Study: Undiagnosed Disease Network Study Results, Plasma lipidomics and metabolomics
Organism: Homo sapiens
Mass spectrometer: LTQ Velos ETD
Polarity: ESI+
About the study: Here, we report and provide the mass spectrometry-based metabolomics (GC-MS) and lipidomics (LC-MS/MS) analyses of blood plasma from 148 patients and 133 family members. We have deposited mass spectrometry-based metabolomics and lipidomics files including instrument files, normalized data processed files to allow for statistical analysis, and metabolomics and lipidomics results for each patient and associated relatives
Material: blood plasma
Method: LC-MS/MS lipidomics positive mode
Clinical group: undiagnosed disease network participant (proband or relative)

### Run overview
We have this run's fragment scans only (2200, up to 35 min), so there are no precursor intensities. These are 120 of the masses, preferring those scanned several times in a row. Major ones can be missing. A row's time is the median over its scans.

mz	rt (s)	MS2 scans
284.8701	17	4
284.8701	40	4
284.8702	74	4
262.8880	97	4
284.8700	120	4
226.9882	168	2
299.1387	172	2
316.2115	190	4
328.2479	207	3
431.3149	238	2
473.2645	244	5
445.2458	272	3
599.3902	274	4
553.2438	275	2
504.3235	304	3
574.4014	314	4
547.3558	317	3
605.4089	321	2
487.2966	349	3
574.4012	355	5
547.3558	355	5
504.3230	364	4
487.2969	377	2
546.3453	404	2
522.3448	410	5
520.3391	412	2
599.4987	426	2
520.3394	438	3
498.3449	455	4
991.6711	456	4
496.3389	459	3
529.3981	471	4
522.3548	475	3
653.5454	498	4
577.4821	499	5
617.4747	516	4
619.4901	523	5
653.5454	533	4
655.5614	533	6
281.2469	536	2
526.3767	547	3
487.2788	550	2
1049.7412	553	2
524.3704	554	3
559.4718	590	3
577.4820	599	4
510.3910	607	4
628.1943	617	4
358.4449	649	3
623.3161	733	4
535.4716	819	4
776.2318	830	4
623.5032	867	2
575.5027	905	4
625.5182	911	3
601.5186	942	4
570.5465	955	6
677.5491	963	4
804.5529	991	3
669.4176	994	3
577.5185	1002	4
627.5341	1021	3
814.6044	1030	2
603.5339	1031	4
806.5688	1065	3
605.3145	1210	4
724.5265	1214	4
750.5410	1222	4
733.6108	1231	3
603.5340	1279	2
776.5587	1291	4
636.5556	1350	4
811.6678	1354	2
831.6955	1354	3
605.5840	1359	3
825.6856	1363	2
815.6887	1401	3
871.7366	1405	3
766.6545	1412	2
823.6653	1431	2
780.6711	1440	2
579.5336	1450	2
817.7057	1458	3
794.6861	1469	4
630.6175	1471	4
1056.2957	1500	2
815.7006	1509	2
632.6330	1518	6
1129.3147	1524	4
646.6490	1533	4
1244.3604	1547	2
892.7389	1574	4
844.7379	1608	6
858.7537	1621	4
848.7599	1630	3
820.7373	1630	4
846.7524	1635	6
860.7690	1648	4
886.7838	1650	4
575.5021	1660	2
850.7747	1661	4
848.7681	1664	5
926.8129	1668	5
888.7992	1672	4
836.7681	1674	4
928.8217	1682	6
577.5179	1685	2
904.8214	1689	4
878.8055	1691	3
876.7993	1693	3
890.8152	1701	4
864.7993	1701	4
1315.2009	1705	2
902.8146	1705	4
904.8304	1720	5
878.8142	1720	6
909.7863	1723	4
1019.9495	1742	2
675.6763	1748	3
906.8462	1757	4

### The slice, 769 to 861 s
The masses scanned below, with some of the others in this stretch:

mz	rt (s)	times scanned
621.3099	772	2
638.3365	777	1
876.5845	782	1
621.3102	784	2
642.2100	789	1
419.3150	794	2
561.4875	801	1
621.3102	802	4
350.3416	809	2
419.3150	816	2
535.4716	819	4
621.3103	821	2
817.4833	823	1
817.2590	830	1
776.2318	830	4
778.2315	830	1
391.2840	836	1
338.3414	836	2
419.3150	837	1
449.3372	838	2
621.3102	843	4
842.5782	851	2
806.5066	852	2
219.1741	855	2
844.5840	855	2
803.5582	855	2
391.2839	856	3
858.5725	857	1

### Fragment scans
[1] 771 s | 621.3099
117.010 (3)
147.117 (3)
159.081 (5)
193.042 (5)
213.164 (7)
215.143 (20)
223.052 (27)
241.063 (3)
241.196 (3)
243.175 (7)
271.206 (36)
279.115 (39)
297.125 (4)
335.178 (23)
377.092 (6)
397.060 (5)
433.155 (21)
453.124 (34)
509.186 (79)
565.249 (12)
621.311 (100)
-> C33H51O7P2+; most likely C33H50O7P2 as [M+H]+. No structure assigned. (p = 0.96).
Assigned peaks: 159.081 C11H11O+; 213.164 C16H21+; 215.143 C15H19O+; 223.052 C11H12O3P+; 241.196 C18H25+; 243.175 C17H23O+; 271.206 C19H27O+; 279.115 C15H20O3P+; 297.125 C15H22O4P+; 335.178 C19H28O3P+; 377.092 C15H23O7P2+; 397.060 C17H19O7P2+; 433.155 C19H31O7P2+; 453.124 C21H27O7P2+; 509.186 C25H35O7P2+; 565.249 C29H43O7P2+ (loss of C4H8); 621.311 C33H51O7P2+ (precursor)

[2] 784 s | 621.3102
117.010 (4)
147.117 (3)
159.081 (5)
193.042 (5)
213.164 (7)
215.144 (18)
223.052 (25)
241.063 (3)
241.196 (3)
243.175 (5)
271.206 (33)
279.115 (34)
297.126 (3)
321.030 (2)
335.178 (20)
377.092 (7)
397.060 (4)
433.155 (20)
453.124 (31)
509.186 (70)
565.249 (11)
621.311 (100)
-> C33H51O7P2+; most likely C33H50O7P2 as [M+H]+. No structure assigned. (p = 0.96). Class: Benzene and substituted derivatives.
Assigned peaks: 159.081 C11H11O+; 213.164 C16H21+; 215.144 C15H19O+; 223.052 C11H12O3P+; 243.175 C17H23O+; 271.206 C19H27O+; 279.115 C15H20O3P+; 297.126 C15H22O4P+; 335.178 C19H28O3P+; 377.092 C15H23O7P2+; 397.060 C17H19O7P2+; 433.155 C19H31O7P2+; 453.124 C21H27O7P2+; 509.186 C25H35O7P2+; 565.249 C29H43O7P2+ (loss of C4H8); 621.311 C33H51O7P2+ (precursor)

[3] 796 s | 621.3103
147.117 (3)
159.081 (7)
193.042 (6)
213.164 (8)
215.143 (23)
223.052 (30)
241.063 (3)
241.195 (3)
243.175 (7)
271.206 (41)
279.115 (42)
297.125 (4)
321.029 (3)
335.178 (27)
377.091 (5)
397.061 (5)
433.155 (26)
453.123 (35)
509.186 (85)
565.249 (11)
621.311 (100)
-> C33H51O7P2+; most likely C33H50O7P2 as [M+H]+. No structure assigned. (p = 0.96). Class: Benzene and substituted derivatives.
Assigned peaks: 159.081 C11H11O+; 213.164 C16H21+; 215.143 C15H19O+; 223.052 C11H12O3P+; 243.175 C17H23O+; 271.206 C19H27O+; 279.115 C15H20O3P+; 297.125 C15H22O4P+; 335.178 C19H28O3P+; 377.091 C15H23O7P2+; 397.061 C17H19O7P2+; 433.155 C19H31O7P2+; 453.123 C21H27O7P2+; 509.186 C25H35O7P2+; 565.249 C29H43O7P2+ (loss of C4H8); 621.311 C33H51O7P2+ (precursor)

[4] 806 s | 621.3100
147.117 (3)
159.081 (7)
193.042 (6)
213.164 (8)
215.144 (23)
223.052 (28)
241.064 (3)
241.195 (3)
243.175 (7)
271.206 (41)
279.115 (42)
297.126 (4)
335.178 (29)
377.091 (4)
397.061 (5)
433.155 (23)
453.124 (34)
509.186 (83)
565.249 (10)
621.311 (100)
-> C33H51O7P2+; most likely C33H50O7P2 as [M+H]+. No structure assigned. (p = 0.96). Class: Benzene and substituted derivatives.
Assigned peaks: 159.081 C11H11O+; 213.164 C16H21+; 215.144 C15H19O+; 223.052 C11H12O3P+; 243.175 C17H23O+; 271.206 C19H27O+; 279.115 C15H20O3P+; 297.126 C15H22O4P+; 335.178 C19H28O3P+; 377.091 C15H23O7P2+; 397.061 C17H19O7P2+; 433.155 C19H31O7P2+; 453.124 C21H27O7P2+; 509.186 C25H35O7P2+; 565.249 C29H43O7P2+ (loss of C4H8); 621.311 C33H51O7P2+ (precursor)

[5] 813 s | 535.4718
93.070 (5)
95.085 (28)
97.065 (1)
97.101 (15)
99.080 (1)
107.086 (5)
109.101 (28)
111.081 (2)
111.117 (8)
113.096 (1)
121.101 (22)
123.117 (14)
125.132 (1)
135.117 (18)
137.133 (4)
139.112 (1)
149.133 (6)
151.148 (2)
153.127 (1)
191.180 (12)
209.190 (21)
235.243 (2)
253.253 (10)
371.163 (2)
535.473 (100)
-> Ion formula C34H63O4+; adduct and structure open. (p = 0.95). Class: Glycerolipids.
Assigned peaks: 93.070 C7H9+; 95.085 C7H11+; 97.065 C6H9O+; 97.101 C7H13+; 99.080 C6H11O+; 107.086 C8H11+; 109.101 C8H13+; 111.081 C7H11O+; 111.117 C8H15+; 121.101 C9H13+; 123.117 C9H15+; 125.132 C9H17+; 135.117 C10H15+; 137.133 C10H17+; 139.112 C9H15O+; 149.133 C11H17+; 151.148 C11H19+; 153.127 C10H17O+; 191.180 C14H23+; 209.190 C14H25O+; 235.243 C17H31+; 253.253 C17H33O+; 535.473 C34H63O4+ (precursor)

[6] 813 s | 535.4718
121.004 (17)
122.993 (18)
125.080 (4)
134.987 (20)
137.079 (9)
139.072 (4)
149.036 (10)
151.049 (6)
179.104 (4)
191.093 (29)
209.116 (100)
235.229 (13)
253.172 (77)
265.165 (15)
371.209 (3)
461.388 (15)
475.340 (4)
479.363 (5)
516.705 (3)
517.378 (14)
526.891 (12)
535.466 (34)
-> Ion formula C34H63O4+; adduct and structure open. A better scan would help confirm this. Some main peaks are unassigned, so the spectrum may be mixed.

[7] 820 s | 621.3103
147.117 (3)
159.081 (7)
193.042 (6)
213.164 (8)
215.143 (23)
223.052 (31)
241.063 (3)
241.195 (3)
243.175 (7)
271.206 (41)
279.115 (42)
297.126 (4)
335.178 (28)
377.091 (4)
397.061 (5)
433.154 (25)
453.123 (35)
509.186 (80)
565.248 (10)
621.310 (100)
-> C33H51O7P2+; most likely C33H50O7P2 as [M+H]+. No structure assigned. (p = 0.96). Class: Benzene and substituted derivatives.
Assigned peaks: 159.081 C11H11O+; 213.164 C16H21+; 215.143 C15H19O+; 223.052 C11H12O3P+; 241.195 C18H25+; 243.175 C17H23O+; 271.206 C19H27O+; 279.115 C15H20O3P+; 297.126 C15H22O4P+; 335.178 C19H28O3P+; 377.091 C15H23O7P2+; 397.061 C17H19O7P2+; 433.154 C19H31O7P2+; 453.123 C21H27O7P2+; 509.186 C25H35O7P2+; 565.248 C29H43O7P2+ (loss of C4H8); 621.310 C33H51O7P2+ (precursor)

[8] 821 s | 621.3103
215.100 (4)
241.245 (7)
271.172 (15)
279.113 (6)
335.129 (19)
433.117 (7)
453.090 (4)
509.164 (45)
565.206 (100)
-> Ion formula C33H51O7P2+; adduct and structure open. A better scan would help confirm this. Some main peaks are unassigned, so the spectrum may be mixed.

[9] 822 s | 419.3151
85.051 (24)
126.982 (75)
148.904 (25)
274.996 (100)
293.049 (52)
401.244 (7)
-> Ion formula C26H43O4+; adduct and structure open. A better scan would help confirm this. Some main peaks are unassigned, so the spectrum may be mixed.

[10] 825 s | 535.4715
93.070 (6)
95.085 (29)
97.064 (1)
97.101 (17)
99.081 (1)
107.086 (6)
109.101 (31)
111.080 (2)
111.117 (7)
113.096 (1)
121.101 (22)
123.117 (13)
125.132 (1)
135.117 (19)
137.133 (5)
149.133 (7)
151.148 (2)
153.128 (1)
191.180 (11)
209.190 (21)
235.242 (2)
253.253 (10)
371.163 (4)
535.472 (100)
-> Ion formula C34H63O4+; adduct and structure open. (p = 0.95).
Assigned peaks: 93.070 C7H9+; 95.085 C7H11+; 97.101 C7H13+; 99.081 C6H11O+; 107.086 C8H11+; 109.101 C8H13+; 111.080 C7H11O+; 111.117 C8H15+; 121.101 C9H13+; 123.117 C9H15+; 135.117 C10H15+; 137.133 C10H17+; 149.133 C11H17+; 151.148 C11H19+; 153.128 C10H17O+; 191.180 C14H23+; 209.190 C14H25O+; 235.242 C17H31+; 253.253 C17H33O+; 535.472 C34H63O4+ (precursor)

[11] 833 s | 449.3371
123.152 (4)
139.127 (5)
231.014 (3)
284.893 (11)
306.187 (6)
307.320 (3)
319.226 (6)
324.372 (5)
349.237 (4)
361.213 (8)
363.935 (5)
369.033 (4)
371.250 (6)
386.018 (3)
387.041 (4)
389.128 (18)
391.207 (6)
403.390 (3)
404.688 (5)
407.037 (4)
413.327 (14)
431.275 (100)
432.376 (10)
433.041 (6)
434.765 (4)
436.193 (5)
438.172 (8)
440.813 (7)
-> Ion formula probably C26H45N2O4+. A better scan would help confirm this. Some main peaks are unassigned, so the spectrum may be mixed.

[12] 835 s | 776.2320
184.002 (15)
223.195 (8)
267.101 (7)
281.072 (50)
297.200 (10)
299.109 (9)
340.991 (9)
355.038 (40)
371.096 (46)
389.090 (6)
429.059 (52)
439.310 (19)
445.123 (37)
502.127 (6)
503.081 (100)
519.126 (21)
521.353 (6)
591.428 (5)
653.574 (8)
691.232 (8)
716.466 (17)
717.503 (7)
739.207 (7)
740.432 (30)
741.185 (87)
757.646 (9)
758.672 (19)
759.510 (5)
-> Reads as siloxane background ion. A better scan would help confirm this. (p = 0.93)

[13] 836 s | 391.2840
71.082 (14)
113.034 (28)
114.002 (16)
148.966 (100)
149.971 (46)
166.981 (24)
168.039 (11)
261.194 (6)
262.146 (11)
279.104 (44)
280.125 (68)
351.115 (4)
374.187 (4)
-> Ion formula probably C24H39O4+. A better scan would help confirm this. Some main peaks are unassigned, so the spectrum may be mixed.

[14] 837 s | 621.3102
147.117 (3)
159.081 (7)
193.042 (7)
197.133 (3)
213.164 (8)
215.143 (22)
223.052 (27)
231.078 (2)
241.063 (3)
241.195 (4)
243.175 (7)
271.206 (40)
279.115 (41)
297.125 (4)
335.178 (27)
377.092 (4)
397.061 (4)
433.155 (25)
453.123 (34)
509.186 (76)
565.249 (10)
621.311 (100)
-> C33H51O7P2+; most likely C33H50O7P2 as [M+H]+. No structure assigned. (p = 0.96). Class: Benzene and substituted derivatives.
Assigned peaks: 159.081 C11H11O+; 213.164 C16H21+; 215.143 C15H19O+; 223.052 C11H12O3P+; 241.195 C18H25+; 243.175 C17H23O+; 271.206 C19H27O+; 279.115 C15H20O3P+; 297.125 C15H22O4P+; 335.178 C19H28O3P+; 377.092 C15H23O7P2+; 397.061 C17H19O7P2+; 433.155 C19H31O7P2+; 453.123 C21H27O7P2+; 509.186 C25H35O7P2+; 565.249 C29H43O7P2+ (loss of C4H8); 621.311 C33H51O7P2+ (precursor)

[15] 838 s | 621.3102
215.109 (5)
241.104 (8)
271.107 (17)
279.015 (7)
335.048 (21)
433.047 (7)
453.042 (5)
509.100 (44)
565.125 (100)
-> Ion formula C33H51O7P2+; adduct and structure open. A better scan would help confirm this. Some main peaks are unassigned, so the spectrum may be mixed.

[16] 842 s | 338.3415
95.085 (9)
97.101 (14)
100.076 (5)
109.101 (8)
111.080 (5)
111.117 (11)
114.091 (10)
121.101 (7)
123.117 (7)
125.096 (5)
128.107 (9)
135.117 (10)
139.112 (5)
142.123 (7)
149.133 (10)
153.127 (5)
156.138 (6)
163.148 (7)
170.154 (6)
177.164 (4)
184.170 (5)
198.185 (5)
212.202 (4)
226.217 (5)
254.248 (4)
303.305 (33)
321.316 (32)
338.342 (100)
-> Lipid FA 22:1 amide (C22H43NO, [M+H]+), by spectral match. Double-bond position and branching are not determined.
Assigned peaks: 97.101 C7H13+; 109.101 C8H13+; 111.117 C8H15+; 114.091 C6H12NO+; 121.101 C9H13+; 123.117 C9H15+; 128.107 C7H14NO+; 135.117 C10H15+; 139.112 C9H15O+; 142.123 C8H16NO+; 149.133 C11H17+; 153.127 C10H17O+; 156.138 C9H18NO+; 163.148 C12H19+; 170.154 C10H20NO+; 177.164 C13H21+; 184.170 C11H22NO+; 198.185 C12H24NO+; 212.202 C13H26NO+; 226.217 C14H28NO+; 254.248 C16H32NO+ (loss of C6H12); 303.305 C22H39+ (loss of H2O + NH3); 321.316 C22H41O+ (loss of NH3); 338.342 C22H44NO+ (precursor)

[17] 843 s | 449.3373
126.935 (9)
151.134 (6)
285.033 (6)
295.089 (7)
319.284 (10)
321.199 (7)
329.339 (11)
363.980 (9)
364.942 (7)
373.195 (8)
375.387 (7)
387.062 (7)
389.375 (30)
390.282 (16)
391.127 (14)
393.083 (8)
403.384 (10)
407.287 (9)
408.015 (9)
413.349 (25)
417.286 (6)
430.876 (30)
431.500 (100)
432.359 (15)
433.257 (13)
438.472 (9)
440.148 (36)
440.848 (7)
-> Ion formula probably C26H45N2O4+. A better scan would help confirm this. Some main peaks are unassigned, so the spectrum may be mixed.

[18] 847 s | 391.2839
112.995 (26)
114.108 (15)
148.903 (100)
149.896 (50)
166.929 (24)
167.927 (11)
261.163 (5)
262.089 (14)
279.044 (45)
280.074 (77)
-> Ion formula probably C24H39O4+. A better scan would help confirm this. Some main peaks are unassigned, so the spectrum may be mixed.

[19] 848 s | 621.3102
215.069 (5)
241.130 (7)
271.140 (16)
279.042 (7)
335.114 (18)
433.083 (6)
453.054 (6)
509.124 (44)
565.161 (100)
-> Ion formula C33H51O7P2+; adduct and structure open. A better scan would help confirm this. Some main peaks are unassigned, so the spectrum may be mixed.

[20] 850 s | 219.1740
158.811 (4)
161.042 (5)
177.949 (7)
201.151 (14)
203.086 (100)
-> Ion formula probably C15H23O+. A better scan would help confirm this. Some main peaks are unassigned, so the spectrum may be mixed.

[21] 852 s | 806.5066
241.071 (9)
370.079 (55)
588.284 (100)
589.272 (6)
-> C48H69N3NaO6+; most likely C48H69N3O6 as [M+Na]+. No structure assigned. A better scan would help confirm this. (p = 0.75).
Assigned peaks: 241.071 C11H13O6+; 370.079 C19H13N3NaO4+

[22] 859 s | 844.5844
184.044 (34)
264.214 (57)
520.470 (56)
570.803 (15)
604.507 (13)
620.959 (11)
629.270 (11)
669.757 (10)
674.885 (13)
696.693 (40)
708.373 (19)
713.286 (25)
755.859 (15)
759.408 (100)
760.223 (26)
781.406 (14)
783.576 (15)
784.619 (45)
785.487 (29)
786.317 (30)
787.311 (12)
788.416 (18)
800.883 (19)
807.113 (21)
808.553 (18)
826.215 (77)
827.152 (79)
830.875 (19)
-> Ion formula probably C49H83NO8P+. Some main peaks are unassigned, so the spectrum may be mixed.

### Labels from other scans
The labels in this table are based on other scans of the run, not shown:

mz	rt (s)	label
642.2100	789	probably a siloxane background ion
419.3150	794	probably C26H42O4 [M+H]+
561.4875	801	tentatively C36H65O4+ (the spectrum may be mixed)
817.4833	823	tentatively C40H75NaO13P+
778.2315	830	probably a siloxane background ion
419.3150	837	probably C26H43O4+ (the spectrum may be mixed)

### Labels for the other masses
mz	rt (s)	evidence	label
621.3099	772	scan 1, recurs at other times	probably C33H50O7P2 [M+H]+ (perhaps background, or a peak's tail)
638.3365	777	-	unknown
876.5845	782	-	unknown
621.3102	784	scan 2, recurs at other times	probably C33H50O7P2 [M+H]+ (perhaps background, or a peak's tail)
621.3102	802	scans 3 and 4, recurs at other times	probably C33H50O7P2 [M+H]+ (perhaps background, or a peak's tail)
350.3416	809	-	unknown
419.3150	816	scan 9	probably C26H43O4+ (the spectrum may be mixed)
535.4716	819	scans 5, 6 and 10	C34H63O4+
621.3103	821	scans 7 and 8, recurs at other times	probably C33H50O7P2 [M+H]+ (perhaps background, or a peak's tail)
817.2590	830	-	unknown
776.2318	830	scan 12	probably a siloxane background ion
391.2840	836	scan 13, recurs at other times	tentatively C24H39O4+ (the spectrum may be mixed) (perhaps background, or a peak's tail)
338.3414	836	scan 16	putatively FA 22:1 amide, C22H43NO [M+H]+, usually a lab contaminant
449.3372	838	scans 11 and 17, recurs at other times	tentatively C26H45N2O4+ (the spectrum may be mixed) (perhaps background, or a peak's tail)
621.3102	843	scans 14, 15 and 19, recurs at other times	probably C33H50O7P2 [M+H]+ (perhaps background, or a peak's tail)
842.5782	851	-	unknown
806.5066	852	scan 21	probably C48H69N3O6 [M+Na]+
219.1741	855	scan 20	tentatively C15H23O+ (the spectrum may be mixed)
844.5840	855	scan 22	tentatively C49H83NO8P+ (the spectrum may be mixed)
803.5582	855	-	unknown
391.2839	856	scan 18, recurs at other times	tentatively C24H39O4+ (the spectrum may be mixed) (perhaps background, or a peak's tail)
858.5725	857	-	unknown